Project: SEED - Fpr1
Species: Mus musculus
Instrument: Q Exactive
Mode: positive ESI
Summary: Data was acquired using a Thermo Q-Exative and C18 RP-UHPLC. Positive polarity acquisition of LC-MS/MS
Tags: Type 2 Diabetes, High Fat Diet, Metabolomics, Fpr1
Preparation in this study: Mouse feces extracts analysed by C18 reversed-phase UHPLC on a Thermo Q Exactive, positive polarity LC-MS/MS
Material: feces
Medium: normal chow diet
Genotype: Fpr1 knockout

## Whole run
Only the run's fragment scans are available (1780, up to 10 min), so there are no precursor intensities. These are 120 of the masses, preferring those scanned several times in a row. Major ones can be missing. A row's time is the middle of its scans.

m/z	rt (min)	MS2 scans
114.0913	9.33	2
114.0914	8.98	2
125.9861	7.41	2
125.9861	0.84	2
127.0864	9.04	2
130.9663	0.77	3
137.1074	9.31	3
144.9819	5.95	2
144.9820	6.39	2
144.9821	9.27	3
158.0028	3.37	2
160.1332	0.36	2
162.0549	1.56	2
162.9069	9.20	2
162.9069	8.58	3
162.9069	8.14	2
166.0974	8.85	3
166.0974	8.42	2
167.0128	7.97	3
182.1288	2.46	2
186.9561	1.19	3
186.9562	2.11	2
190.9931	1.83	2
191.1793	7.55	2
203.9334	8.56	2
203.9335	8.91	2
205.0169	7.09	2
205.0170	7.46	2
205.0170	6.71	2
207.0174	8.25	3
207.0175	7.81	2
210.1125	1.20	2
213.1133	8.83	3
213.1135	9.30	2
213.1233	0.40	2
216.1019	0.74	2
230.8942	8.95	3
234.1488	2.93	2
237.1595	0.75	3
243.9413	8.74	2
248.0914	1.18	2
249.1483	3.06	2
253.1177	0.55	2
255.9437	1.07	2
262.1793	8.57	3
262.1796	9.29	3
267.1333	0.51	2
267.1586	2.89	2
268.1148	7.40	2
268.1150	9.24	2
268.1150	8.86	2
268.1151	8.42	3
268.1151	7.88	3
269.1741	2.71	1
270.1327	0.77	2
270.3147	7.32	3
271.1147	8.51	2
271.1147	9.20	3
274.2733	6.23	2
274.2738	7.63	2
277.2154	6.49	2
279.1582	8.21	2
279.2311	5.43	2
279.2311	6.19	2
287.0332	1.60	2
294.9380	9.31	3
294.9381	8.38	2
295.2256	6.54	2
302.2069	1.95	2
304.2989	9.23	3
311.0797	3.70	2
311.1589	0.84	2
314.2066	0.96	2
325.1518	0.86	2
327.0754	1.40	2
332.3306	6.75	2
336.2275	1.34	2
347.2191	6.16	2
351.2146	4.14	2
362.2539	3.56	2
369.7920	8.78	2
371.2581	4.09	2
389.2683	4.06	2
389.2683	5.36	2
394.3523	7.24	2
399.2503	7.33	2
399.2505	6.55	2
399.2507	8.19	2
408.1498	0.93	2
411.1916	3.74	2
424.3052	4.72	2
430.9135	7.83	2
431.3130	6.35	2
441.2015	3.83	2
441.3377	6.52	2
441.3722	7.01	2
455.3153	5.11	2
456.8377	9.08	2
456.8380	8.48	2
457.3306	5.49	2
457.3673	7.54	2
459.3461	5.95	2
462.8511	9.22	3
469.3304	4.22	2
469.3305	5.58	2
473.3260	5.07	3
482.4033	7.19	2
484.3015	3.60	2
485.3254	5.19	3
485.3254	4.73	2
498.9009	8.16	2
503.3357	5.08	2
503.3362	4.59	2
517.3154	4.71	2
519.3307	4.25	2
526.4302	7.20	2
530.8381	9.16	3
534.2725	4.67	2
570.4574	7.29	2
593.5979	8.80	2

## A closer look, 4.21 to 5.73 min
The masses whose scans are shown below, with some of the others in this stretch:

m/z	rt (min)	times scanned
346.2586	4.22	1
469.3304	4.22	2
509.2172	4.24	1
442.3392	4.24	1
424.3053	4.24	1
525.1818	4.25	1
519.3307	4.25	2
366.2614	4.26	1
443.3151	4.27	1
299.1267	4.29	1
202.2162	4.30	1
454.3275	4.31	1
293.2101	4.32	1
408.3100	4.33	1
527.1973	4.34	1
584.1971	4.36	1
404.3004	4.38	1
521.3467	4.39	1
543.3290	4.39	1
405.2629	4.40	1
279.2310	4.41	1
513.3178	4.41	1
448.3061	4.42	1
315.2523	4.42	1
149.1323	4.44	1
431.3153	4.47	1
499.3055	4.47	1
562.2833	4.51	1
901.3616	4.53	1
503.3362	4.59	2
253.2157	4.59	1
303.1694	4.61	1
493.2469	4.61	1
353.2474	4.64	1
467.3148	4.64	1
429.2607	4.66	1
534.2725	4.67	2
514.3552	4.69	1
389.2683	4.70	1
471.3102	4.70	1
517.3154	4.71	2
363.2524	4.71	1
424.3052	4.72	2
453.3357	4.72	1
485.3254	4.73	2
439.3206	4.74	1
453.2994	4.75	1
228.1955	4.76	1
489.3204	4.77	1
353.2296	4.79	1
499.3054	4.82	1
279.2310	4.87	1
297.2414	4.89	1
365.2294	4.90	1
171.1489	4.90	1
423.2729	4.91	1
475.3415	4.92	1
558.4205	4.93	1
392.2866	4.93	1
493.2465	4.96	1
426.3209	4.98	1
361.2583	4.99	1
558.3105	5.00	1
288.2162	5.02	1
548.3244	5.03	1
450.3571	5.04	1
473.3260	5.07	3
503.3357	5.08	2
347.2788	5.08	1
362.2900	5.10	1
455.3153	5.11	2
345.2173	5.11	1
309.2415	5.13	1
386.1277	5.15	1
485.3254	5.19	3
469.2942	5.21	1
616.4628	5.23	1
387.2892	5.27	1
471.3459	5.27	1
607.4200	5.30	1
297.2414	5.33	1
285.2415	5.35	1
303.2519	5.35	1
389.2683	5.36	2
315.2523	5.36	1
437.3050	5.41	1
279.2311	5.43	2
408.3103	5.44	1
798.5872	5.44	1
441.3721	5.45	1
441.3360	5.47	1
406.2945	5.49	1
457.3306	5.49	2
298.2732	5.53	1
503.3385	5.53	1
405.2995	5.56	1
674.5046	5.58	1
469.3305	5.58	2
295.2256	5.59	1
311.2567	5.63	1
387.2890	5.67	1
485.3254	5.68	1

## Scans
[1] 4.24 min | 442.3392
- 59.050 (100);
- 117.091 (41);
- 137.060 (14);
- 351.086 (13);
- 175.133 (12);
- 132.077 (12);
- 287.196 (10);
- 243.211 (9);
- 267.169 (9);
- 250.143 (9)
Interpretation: [M+NH4]+ of C21H44O8, probably PPG (7), CC(O)COC(C)COC(C)COC(C)COC(C)COC(C)COC(C)CO.
Peaks:
  m/z 243.211 C18H27+
  m/z 175.133 C9H19O3+
  m/z 137.060 C8H9O2+
  m/z 117.091 C6H13O2+
  m/z 59.050 C3H7O+
Chance of each structure for C21H44O8 [M+NH4]+:
  PPG (7), CC(O)COC(C)COC(C)COC(C)COC(C)COC(C)COC(C)CO (85%)
  none of these (15%)

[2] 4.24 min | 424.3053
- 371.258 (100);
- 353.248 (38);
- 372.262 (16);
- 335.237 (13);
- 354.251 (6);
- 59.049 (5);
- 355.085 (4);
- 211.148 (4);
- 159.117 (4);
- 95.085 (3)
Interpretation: [M+NH4]+ of C24H38O5; probably 3-Dehydrocholic acid, CC(CCC(=O)O)C1CCC2C3C(O)CC4CC(=O)CCC4(C)C3CC(O)C12C or a near isomer. Class: Steroids and steroid derivatives.
Peaks:
  m/z 371.258 C24H35O3+ (loss of 2 H2O + NH3)
  m/z 353.248 C24H33O2+
  m/z 335.237 C24H31O+
  m/z 59.049 C3H7O+
Chance of each structure for C24H38O5 [M+NH4]+:
  3-Dehydrocholic acid, CC(CCC(=O)O)C1CCC2C3C(O)CC4CC(=O)CCC4(C)C3CC(O)C12C (39%)
  none of these (61%)

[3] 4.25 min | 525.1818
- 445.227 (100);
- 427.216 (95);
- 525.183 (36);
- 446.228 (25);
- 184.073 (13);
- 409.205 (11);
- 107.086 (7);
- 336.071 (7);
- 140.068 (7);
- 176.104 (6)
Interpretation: Losses from the precursor: SO3 to 445.227. Fragments with one fitting formula: 107.086 C8H11+. Formula: undetermined. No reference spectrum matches.

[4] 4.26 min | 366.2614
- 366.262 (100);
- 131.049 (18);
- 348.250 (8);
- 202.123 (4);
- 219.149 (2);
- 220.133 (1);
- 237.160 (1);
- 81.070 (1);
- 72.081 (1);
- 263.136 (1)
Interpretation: Ion formula probably C19H37NNaO4+. This scan alone may not settle the call.
Peaks:
  m/z 366.262 C19H37NNaO4+ (precursor)
  m/z 348.250 C19H35NNaO3+ (loss of H2O)
  m/z 131.049 C9H7O+
  m/z 81.070 C6H9+
  m/z 72.081 C4H10N+
Chance of each structure for C19H37NO4 [M+Na]+:
  2-(tetradecylamino)pentanedioic acid, CCCCCCCCCCCCCCNC(CCC(=O)O)C(=O)O (7%)
  16-hydroxy-9-(propanoylamino)hexadecanoic acid, CCC(=O)NC(CCCCCCCO)CCCCCCCC(=O)O (3%)
  7-[acetyl-(4-hydroxy-4-methylnonyl)amino]heptanoic acid, CCCCCC(C)(O)CCCN(CCCCCCC(=O)O)C(C)=O (3%)
  none of these (87%)

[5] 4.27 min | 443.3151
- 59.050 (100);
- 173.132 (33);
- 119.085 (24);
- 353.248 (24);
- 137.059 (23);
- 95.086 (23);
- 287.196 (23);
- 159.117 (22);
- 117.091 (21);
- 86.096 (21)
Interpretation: Fragments with one fitting formula: 173.132 C13H17+, 159.117 C12H15+, 119.085 C9H11+, 95.086 C7H11+, 86.096 C5H12N+, 59.050 C3H7O+. Often a marker: 86.096 (leucine or isoleucine immonium); isomers are possible. Formula: undetermined. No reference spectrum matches.

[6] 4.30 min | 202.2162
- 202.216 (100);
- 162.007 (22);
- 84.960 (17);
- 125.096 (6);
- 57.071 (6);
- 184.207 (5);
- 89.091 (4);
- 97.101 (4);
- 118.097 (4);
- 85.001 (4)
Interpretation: Ion formula probably C12H28NO+.

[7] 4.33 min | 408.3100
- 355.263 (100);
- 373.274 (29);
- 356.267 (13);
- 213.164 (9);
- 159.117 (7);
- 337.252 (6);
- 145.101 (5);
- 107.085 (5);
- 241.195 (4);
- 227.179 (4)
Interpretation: [M+NH4]+ of C24H38O4; a weak lead is 7alpha-hydroxy-3-oxo-5beta-cholan-24-oate, CC(CCC(=O)O)C1CCC2C3C(O)CC4CC(=O)CCC4(C)C3CCC12C or something close to it. Class: Steroids and steroid derivatives.
Peaks:
  m/z 373.274 C24H37O3+ (loss of H2O + NH3)
  m/z 355.263 C24H35O2+ (loss of 2 H2O + NH3)
  m/z 337.252 C24H33O+
  m/z 213.164 C16H21+
  m/z 159.117 C12H15+
  m/z 145.101 C11H13+
  m/z 107.085 C8H11+

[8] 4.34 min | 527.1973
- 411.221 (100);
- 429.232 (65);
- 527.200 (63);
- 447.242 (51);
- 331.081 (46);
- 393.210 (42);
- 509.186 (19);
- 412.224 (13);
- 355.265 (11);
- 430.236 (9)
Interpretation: Losses from the precursor: H2O to 509.186, SO3 to 447.242. Formula: undetermined. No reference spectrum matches.

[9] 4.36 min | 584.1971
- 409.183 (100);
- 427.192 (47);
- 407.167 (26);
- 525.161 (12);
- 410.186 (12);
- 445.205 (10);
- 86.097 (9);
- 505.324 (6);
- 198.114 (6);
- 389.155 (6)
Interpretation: Fragments with one fitting formula: 86.097 C5H12N+. Formula: undetermined. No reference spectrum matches.

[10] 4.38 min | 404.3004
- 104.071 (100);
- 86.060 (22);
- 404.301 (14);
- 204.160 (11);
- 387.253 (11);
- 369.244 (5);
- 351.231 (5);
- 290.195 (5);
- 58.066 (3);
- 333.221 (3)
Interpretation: Ion formula probably C21H42NO6+. Another ion of the same compound would help confirm this.
Peaks:
  m/z 404.301 C21H42NO6+ (precursor)
  m/z 290.195 C14H28NO5+ (loss of C7H14O)
  m/z 204.160 C10H22NO3+
  m/z 104.071 C4H10NO2+
  m/z 86.060 C4H8NO+

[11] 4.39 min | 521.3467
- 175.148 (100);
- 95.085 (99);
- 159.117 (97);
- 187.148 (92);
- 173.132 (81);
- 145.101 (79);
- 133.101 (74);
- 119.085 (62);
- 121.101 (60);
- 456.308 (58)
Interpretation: Fragments with one fitting formula: 173.132 C13H17+, 159.117 C12H15+, 145.101 C11H13+, 133.101 C10H13+, 121.101 C9H13+, 119.085 C9H11+, 95.085 C7H11+. Formula: undetermined. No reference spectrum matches.

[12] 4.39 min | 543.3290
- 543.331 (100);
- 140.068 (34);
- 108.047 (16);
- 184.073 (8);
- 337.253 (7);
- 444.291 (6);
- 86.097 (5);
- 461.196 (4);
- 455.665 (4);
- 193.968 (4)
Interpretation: Fragments with one fitting formula: 86.097 C5H12N+. Formula: undetermined. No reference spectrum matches.

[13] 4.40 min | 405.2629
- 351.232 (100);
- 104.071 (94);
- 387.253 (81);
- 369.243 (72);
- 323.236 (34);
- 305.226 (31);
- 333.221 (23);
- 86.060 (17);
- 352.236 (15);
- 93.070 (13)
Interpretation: Likely formula C24H36O5 ([M+H]+, ion C24H37O5+).
Peaks:
  m/z 387.253 C24H35O4+ (loss of H2O)
  m/z 369.243 C24H33O3+ (loss of 2 H2O)
  m/z 351.232 C24H31O2+ (loss of 3 H2O)
  m/z 333.221 C24H29O+
  m/z 323.236 C23H31O+
  m/z 305.226 C23H29+
  m/z 93.070 C7H9+
Chance of each structure for C24H36O5 [M+H]+:
  3alpha,11-Dihydroxy-12-oxo-5beta-chol-9(11)-en-24-oic Acid, CC(CCC(=O)O)C1CCC2C3CCC4CC(O)CCC4(C)C3=C(O)C(=O)C12C (18%)
  7beta-hydroxy-3,12-dioxo-5beta-cholan-24-oate, CC(CCC(=O)O)C1CCC2C3C(O)CC4CC(=O)CCC4(C)C3CC(=O)C12C (12%)
  none of these (70%)

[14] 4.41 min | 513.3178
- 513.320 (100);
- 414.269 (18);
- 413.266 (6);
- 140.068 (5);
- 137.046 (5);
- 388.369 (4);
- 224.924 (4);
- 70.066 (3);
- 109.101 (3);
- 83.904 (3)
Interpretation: Fragments with one fitting formula: 109.101 C8H13+, 70.066 C4H8N+. Often a marker: 70.066 (proline immonium); isomers are possible. Formula: undetermined. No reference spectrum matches.

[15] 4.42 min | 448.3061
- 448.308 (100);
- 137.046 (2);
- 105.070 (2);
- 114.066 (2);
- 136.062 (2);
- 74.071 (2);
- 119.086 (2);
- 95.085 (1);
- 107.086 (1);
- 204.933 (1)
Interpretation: Ion formula probably C26H42NO5+.

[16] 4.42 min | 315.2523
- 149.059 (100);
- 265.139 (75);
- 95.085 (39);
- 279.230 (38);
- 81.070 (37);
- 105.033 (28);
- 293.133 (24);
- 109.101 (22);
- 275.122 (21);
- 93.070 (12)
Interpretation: Ion formula probably C18H35O4+.

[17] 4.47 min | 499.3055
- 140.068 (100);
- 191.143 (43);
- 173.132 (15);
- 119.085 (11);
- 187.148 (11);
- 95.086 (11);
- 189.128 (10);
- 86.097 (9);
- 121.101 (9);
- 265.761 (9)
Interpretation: Composition C30H43O6+; not identified further. This scan alone may not settle the call.

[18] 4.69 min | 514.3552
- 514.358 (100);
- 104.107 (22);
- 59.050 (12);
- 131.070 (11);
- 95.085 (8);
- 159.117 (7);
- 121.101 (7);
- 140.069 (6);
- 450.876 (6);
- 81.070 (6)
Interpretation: Fragments with one fitting formula: 159.117 C12H15+, 121.101 C9H13+, 104.107 C5H14NO+, 95.085 C7H11+, 81.070 C6H9+, 59.050 C3H7O+. Often a marker: 104.107 (choline); isomers are possible. Formula: undetermined. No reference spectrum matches.

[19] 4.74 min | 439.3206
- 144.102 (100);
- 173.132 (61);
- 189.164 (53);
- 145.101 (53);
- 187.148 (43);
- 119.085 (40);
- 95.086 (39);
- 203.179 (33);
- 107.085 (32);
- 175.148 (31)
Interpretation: Composition C29H43O3+; not identified further.
Peaks:
  m/z 203.179 C15H23+
  m/z 189.164 C14H21+
  m/z 187.148 C14H19+
  m/z 175.148 C13H19+
  m/z 173.132 C13H17+
  m/z 145.101 C11H13+
  m/z 119.085 C9H11+
  m/z 107.085 C8H11+
  m/z 95.086 C7H11+

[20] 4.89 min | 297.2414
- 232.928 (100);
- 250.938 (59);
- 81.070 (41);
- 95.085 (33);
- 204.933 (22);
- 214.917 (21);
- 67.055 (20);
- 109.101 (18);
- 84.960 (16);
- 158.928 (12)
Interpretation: Composition C18H33O3+; not identified further. Some main peaks are unassigned, so the spectrum may be mixed.

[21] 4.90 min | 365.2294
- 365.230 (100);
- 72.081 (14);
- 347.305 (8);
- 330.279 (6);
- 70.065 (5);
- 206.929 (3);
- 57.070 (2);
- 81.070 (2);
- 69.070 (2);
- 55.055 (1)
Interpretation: Fragments with one fitting formula: 81.070 C6H9+, 72.081 C4H10N+, 70.065 C4H8N+, 69.070 C5H9+, 57.070 C4H9+, 55.055 C4H7+. Often a marker: 70.065 (proline immonium); isomers are possible. Formula: undetermined. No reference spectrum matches.

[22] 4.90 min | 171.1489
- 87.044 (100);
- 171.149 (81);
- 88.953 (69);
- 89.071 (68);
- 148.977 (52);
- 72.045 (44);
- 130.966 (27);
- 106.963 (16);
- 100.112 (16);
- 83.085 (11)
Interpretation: Likely formula C9H18N2O ([M+H]+, ion C9H19N2O+). Some main peaks are unassigned, so the spectrum may be mixed.

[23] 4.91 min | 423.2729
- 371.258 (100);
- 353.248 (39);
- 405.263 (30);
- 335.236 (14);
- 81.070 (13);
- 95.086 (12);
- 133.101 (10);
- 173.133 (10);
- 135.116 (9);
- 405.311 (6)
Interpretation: Likely formula C24H38O6 ([M+H]+, ion C24H39O6+).

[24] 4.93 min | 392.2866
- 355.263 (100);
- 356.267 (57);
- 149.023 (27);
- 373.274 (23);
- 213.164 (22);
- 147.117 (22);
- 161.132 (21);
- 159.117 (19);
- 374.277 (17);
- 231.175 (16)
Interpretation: Composition C24H39O4+; not identified further. What was isolated is the M+1 isotope of that ion.

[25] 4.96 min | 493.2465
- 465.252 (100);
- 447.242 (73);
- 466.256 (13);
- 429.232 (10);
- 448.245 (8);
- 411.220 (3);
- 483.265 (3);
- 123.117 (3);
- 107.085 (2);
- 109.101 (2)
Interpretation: Losses from the precursor: CO to 465.252, CH2O2 to 447.242. Candidate ion formulas, none certain: C32H33N2O3+ 0.32; C24H37N4O5S+ 0.24. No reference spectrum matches.

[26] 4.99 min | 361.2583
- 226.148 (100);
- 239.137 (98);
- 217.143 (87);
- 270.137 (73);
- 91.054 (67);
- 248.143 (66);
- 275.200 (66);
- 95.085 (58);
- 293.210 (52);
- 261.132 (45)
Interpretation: Likely formula C19H36O6 ([M+H]+, ion C19H37O6+). This scan alone may not settle the call.
Peaks:
  m/z 293.210 C18H29O3+
  m/z 275.200 C18H27O2+
  m/z 261.132 C12H21O6+ (loss of C7H16)
  m/z 217.143 C11H21O4+ (loss of C8H16O2)
  m/z 95.085 C7H11+
  m/z 91.054 C7H7+

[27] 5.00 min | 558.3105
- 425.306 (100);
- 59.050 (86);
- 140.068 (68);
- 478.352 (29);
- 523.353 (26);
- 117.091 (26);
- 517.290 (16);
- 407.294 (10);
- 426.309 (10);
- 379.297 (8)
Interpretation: Fragments with one fitting formula: 117.091 C6H13O2+, 59.050 C3H7O+. Formula: undetermined. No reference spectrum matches.

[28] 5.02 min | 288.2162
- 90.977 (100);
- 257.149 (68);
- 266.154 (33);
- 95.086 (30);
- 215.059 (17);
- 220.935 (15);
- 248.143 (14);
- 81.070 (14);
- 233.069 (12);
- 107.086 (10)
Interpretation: Ion formula probably C15H30NO4+. The call may need more than this one scan. Some main peaks are unassigned, so the spectrum may be mixed.

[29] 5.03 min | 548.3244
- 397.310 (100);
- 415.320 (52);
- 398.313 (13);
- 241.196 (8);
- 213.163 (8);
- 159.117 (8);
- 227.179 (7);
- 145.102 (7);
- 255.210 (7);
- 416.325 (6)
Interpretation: Likely formula C27H46O8S ([M+NH4]+, ion C27H50NO8S+).

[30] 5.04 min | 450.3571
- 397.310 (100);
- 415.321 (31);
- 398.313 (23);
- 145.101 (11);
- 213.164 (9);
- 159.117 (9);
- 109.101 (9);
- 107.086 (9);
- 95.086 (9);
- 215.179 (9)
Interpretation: Likely formula C27H44O4 ([M+NH4]+, ion C27H48NO4+).
Peaks:
  m/z 415.321 C27H43O3+ (loss of H2O + NH3)
  m/z 397.310 C27H41O2+ (loss of 2 H2O + NH3)
  m/z 215.179 C16H23+
  m/z 213.164 C16H21+
  m/z 159.117 C12H15+
  m/z 145.101 C11H13+
  m/z 109.101 C8H13+
  m/z 107.086 C8H11+
  m/z 95.086 C7H11+
Chance of each structure for C27H44O4 [M+NH4]+:
  3beta,7alpha-Dihydroxy-5-cholestenoate, CC(CCCC(C)C1CCC2C3C(O)C=C4CC(O)CCC4(C)C3CCC12C)C(=O)O (17%)
  CC(CCCC(C)C1CCC2C3=CCC4CC(O)CCC4(C)C3CC(O)C21C)C(=O)O (in silico) (3%)
  none of these (80%)

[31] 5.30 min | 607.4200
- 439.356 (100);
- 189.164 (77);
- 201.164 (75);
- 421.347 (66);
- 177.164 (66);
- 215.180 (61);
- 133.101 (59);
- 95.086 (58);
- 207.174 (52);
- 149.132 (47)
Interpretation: Likely formula C35H58O8 ([M+H]+, ion C35H59O8+).
Peaks:
  m/z 439.356 C30H47O2+ (loss of C5H12O6)
  m/z 215.180 C16H23+
  m/z 207.174 C14H23O+
  m/z 201.164 C15H21+
  m/z 189.164 C14H21+
  m/z 177.164 C13H21+
  m/z 149.132 C11H17+
  m/z 133.101 C10H13+
  m/z 95.086 C7H11+
Chance of each structure for C35H58O8 [M+H]+:
  CC1(C)CC2C3=CCC4C5(C)CCC(O)C(C)(CO)C5CCC4(C)C3(C)CCC2(C)C(OC2OCC(O)C(O)C2O)C1O (13%)
  CC1(C)CC2C3=CCC4C5(C)CCC(O)C(C)(CO)C5CCC4(C)C3(C)CCC2(C)C(O)C1OC1OCC(O)C(O)C1O (5%)
  none of these (82%)

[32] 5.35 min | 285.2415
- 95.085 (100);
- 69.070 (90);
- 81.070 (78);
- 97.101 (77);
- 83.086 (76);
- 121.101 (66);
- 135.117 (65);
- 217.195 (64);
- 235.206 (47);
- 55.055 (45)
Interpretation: Composition C17H33O3+; not identified further.
Peaks:
  m/z 235.206 C16H27O+
  m/z 217.195 C16H25+
  m/z 135.117 C10H15+
  m/z 121.101 C9H13+
  m/z 97.101 C7H13+ (loss of C10H20O3)
  m/z 95.085 C7H11+ (loss of C10H22O3)
  m/z 83.086 C6H11+
  m/z 81.070 C6H9+
  m/z 69.070 C5H9+
  m/z 55.055 C4H7+

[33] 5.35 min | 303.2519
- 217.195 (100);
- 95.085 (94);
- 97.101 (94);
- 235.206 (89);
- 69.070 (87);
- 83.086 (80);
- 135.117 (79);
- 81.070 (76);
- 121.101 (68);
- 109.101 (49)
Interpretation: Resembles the [M+H]+ spectrum of Nephrosteranic acid (CCCCCCCCCCCC1OC(=O)C(C)C1C(=O)O, m/z 299.2217); the precursor differs by +H4. (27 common, 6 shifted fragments) Likely C17H34O4, observed as [M+H]+. The formula is firmer than the structure.
Peaks:
  m/z 235.206 C16H27O+
  m/z 217.195 C16H25+
  m/z 135.117 C10H15+
  m/z 121.101 C9H13+
  m/z 109.101 C8H13+
  m/z 97.101 C7H13+
  m/z 95.085 C7H11+
  m/z 83.086 C6H11+
  m/z 81.070 C6H9+
  m/z 69.070 C5H9+

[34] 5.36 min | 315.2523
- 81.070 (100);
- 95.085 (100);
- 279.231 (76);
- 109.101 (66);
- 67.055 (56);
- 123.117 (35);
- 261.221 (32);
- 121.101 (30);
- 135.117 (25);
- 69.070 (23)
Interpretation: Likely formula C18H34O4 ([M+H]+, ion C18H35O4+).
Peaks:
  m/z 279.231 C18H31O2+ (loss of 2 H2O)
  m/z 261.221 C18H29O+ (loss of 3 H2O)
  m/z 135.117 C10H15+
  m/z 123.117 C9H15+ (loss of C9H20O4)
  m/z 121.101 C9H13+
  m/z 109.101 C8H13+
  m/z 95.085 C7H11+
  m/z 81.070 C6H9+
  m/z 69.070 C5H9+
  m/z 67.055 C5H7+
Chance of each structure for C18H34O4 [M+H]+:
  18-hydroxy-(9,10)-epoxy-octadecanoate, O=C(O)CCCCCCCC1OC1CCCCCCCCO (10%)
  none of these (90%)

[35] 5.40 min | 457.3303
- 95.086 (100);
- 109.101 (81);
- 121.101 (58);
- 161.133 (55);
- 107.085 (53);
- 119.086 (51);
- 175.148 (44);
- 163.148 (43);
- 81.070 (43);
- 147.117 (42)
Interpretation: Composition C29H45O4+; not identified further.
Peaks:
  m/z 175.148 C13H19+
  m/z 163.148 C12H19+
  m/z 161.133 C12H17+
  m/z 147.117 C11H15+
  m/z 121.101 C9H13+
  m/z 119.086 C9H11+
  m/z 109.101 C8H13+
  m/z 107.085 C8H11+
  m/z 95.086 C7H11+
  m/z 81.070 C6H9+

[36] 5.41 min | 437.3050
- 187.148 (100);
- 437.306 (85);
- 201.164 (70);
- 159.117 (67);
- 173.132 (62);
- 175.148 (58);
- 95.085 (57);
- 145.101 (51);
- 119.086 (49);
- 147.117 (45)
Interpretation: Composition C29H41O3+; not identified further.
Peaks:
  m/z 437.306 C29H41O3+ (precursor)
  m/z 201.164 C15H21+
  m/z 187.148 C14H19+
  m/z 175.148 C13H19+
  m/z 173.132 C13H17+
  m/z 159.117 C12H15+
  m/z 147.117 C11H15+
  m/z 145.101 C11H13+
  m/z 119.086 C9H11+
  m/z 95.085 C7H11+

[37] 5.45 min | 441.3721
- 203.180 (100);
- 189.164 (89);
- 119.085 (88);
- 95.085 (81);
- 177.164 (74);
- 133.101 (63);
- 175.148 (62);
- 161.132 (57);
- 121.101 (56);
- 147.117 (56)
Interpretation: Composition C30H49O2+; not identified further.
Peaks:
  m/z 203.180 C15H23+
  m/z 189.164 C14H21+
  m/z 177.164 C13H21+
  m/z 175.148 C13H19+
  m/z 161.132 C12H17+
  m/z 147.117 C11H15+
  m/z 133.101 C10H13+
  m/z 121.101 C9H13+
  m/z 119.085 C9H11+
  m/z 95.085 C7H11+

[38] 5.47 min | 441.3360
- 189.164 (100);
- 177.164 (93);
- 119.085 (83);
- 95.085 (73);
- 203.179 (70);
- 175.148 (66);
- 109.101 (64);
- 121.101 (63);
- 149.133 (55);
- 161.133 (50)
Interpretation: Level 3: related to the [M+H-2H2O]+ ion of Obeticholic acid, CCC1C(O)C2C3CCC(C(C)CCC(=O)O)C3(C)CCC2C2(C)CCC(O)CC12, with +C3H4O (+56.0262 Da). (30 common, 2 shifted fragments) Ion formula C29H45O3+. The link is tentative.
Peaks:
  m/z 203.179 C15H23+
  m/z 189.164 C14H21+
  m/z 177.164 C13H21+
  m/z 175.148 C13H19+
  m/z 161.133 C12H17+
  m/z 149.133 C11H17+
  m/z 121.101 C9H13+
  m/z 119.085 C9H11+
  m/z 109.101 C8H13+
  m/z 95.085 C7H11+

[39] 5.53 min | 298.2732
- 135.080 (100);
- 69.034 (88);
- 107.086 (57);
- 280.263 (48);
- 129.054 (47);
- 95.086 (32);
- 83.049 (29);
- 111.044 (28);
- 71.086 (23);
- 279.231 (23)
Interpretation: Composition C18H36NO2+; not identified further.
Peaks:
  m/z 280.263 C18H34NO+ (loss of H2O)
  m/z 135.080 C9H11O+
  m/z 111.044 C6H7O2+
  m/z 107.086 C8H11+
  m/z 95.086 C7H11+
  m/z 83.049 C5H7O+
  m/z 71.086 C5H11+
  m/z 69.034 C4H5O+

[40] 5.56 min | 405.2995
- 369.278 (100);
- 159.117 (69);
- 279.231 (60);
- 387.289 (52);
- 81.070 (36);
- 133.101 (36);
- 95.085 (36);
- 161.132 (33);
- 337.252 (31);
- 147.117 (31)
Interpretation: Level 3: C25H40O4 | [M+H]+ | COC(=O)CCC(C)C1CCC2C3CC(=O)C4CC(O)CCC4(C)C3CCC12C or isomer.
Peaks:
  m/z 387.289 C25H39O3+ (loss of H2O)
  m/z 369.278 C25H37O2+ (loss of 2 H2O)
  m/z 337.252 C24H33O+
  m/z 161.132 C12H17+
  m/z 159.117 C12H15+
  m/z 147.117 C11H15+
  m/z 133.101 C10H13+
  m/z 95.085 C7H11+
  m/z 81.070 C6H9+

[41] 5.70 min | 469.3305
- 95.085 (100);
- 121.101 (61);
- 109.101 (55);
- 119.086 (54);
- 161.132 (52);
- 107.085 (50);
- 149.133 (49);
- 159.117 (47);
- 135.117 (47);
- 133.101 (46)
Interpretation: Composition C30H45O4+; not identified further.
Peaks:
  m/z 161.132 C12H17+
  m/z 159.117 C12H15+
  m/z 149.133 C11H17+
  m/z 135.117 C10H15+
  m/z 133.101 C10H13+
  m/z 121.101 C9H13+
  m/z 119.086 C9H11+
  m/z 109.101 C8H13+
  m/z 107.085 C8H11+
  m/z 95.085 C7H11+

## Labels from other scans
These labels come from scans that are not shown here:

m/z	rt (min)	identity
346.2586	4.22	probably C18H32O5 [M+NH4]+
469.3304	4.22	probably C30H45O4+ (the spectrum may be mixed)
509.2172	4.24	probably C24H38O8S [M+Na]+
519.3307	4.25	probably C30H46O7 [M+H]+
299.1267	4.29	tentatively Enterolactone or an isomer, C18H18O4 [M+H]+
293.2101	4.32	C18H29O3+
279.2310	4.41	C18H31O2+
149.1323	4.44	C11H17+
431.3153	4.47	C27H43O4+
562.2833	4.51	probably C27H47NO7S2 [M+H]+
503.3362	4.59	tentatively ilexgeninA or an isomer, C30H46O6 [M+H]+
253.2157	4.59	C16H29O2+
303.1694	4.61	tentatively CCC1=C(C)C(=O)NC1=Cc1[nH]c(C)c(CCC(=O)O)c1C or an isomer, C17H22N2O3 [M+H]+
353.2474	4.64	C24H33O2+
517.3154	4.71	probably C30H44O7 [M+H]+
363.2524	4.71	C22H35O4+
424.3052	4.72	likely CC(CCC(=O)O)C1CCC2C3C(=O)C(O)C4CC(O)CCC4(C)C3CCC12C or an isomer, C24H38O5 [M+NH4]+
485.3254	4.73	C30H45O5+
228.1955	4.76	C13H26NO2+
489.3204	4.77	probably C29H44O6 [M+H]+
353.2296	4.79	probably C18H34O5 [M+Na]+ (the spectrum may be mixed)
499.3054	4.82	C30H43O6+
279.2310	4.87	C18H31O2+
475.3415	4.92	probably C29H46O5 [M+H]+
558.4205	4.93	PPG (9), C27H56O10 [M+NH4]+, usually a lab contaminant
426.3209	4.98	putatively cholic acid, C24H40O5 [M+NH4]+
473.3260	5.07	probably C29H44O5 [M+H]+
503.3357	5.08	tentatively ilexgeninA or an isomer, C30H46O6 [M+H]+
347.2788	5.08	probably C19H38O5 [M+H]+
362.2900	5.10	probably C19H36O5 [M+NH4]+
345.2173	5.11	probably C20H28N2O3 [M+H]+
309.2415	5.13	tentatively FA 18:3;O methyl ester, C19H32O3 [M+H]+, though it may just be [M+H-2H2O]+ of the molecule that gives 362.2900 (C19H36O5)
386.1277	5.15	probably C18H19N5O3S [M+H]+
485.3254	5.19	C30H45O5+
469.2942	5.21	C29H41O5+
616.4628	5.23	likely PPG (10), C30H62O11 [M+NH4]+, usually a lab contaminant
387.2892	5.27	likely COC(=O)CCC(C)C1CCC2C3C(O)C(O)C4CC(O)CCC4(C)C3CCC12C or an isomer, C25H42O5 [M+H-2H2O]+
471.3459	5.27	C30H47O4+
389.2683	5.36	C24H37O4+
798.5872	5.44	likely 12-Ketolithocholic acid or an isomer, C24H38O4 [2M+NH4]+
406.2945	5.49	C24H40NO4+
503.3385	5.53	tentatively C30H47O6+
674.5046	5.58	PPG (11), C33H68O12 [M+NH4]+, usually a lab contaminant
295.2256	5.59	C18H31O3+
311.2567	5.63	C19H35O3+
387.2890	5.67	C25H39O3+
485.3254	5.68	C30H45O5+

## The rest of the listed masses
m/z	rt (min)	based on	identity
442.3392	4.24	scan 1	likely PPG (7), C21H44O8 [M+NH4]+, usually a lab contaminant
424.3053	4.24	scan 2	likely 3-Dehydrocholic acid or an isomer, C24H38O5 [M+NH4]+
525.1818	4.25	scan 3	unlabelled
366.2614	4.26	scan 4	tentatively C19H37NNaO4+
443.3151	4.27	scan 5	unlabelled
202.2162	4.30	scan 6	tentatively C12H28NO+
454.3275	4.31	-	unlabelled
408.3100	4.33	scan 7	tentatively 7alpha-hydroxy-3-oxo-5beta-cholan-24-oate or an isomer, C24H38O4 [M+NH4]+
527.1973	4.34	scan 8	unlabelled
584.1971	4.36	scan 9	unlabelled
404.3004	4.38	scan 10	tentatively C21H42NO6+
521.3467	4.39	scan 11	unlabelled
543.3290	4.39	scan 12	unlabelled
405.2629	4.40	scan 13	probably C24H36O5 [M+H]+
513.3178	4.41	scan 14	unlabelled
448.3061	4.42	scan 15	tentatively C26H42NO5+
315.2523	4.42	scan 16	tentatively C18H35O4+
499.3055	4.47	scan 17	probably C30H43O6+
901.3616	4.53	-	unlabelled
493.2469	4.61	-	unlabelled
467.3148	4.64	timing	probably [M+H-2H2O]+ of the molecule that gives 503.3362 (tentatively ilexgeninA or an isomer)
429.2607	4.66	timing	probably [M+Na]+ of the molecule that gives 424.3052 (C24H38O5)
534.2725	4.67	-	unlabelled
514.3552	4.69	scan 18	unlabelled
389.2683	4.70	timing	probably [M+H-H2O]+ of the molecule that gives 424.3052 (C24H38O5)
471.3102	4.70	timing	probably [M+H-H2O]+ of the molecule that gives 489.3204 (C29H44O6)
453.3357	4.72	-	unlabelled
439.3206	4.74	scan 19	C29H43O3+
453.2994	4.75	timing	probably [M+H-2H2O]+ of the molecule that gives 489.3204 (C29H44O6)
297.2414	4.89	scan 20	probably C18H33O3+ (the spectrum may be mixed)
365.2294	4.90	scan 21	unlabelled
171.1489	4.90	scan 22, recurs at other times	probably C9H18N2O [M+H]+ (the spectrum may be mixed) (perhaps background, or a peak's tail)
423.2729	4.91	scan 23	probably C24H38O6 [M+H]+
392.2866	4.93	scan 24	perhaps an isotope peak of C24H39O4+
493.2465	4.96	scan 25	unlabelled
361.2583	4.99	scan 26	probably C19H36O6 [M+H]+
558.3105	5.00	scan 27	unlabelled
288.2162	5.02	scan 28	tentatively C15H30NO4+ (the spectrum may be mixed)
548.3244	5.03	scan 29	probably C27H46O8S [M+NH4]+
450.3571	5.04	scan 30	probably C27H44O4 [M+NH4]+
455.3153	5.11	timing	probably [M+H-H2O]+ of the molecule that gives 473.3260 (C29H44O5)
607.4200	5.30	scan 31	probably C35H58O8 [M+H]+
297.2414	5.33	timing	probably [M+H-H2O]+ of the molecule that gives 315.2523 (C18H34O4)
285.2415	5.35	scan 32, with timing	probably [M+H-H2O]+ of the molecule that gives 303.2519 (C17H34O4)
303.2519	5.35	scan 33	probably C17H34O4 [M+H]+
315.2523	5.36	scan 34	probably C18H34O4 [M+H]+
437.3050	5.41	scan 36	C29H41O3+
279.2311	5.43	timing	probably [M+H-2H2O]+ of the molecule that gives 315.2523 (C18H34O4)
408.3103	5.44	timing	probably [M+NH4]+ of the molecule that gives 798.5872 (likely 12-Ketolithocholic acid or an isomer)
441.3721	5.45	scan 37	C30H49O2+
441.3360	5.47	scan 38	C29H45O3+
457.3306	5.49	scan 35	C29H45O4+
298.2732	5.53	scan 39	C18H36NO2+
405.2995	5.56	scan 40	tentatively COC(=O)CCC(C)C1CCC2C3CC(=O)C4CC(O)CCC4(C)C3CCC12C or an isomer, C25H40O4 [M+H]+
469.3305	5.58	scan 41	C30H45O4+

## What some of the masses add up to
- At 4.59 min, 2 masses probably come from one molecule, tentatively ilexgeninA or an isomer (C30H46O6): 503.3362 [M+H]+ and 467.3148 [M+H-2H2O]+.
- At 4.72 min, 3 masses probably come from one molecule, likely CC(CCC(=O)O)C1CCC2C3C(=O)C(O)C4CC(O)CCC4(C)C3CCC12C or an isomer (C24H38O5): 424.3052 [M+NH4]+, 429.2607 [M+Na]+ and 389.2683 [M+H-H2O]+.
- At 4.77 min, 3 masses probably come from one molecule, C29H44O6: 489.3204 [M+H]+, 471.3102 [M+H-H2O]+ and 453.2994 [M+H-2H2O]+.
- At 5.07 min, 2 masses probably come from one molecule, C29H44O5: 473.3260 [M+H]+ and 455.3153 [M+H-H2O]+.
- At 5.35 min, 2 masses probably come from one molecule, C17H34O4: 303.2519 [M+H]+ and 285.2415 [M+H-H2O]+.
- At 5.36 min, 3 masses probably come from one molecule, C18H34O4: 315.2523 [M+H]+, 297.2414 [M+H-H2O]+ and 279.2311 [M+H-2H2O]+.
- At 5.44 min, 2 masses probably come from one molecule, likely 12-Ketolithocholic acid or an isomer (C24H38O4): 798.5872 [2M+NH4]+ and 408.3103 [M+NH4]+.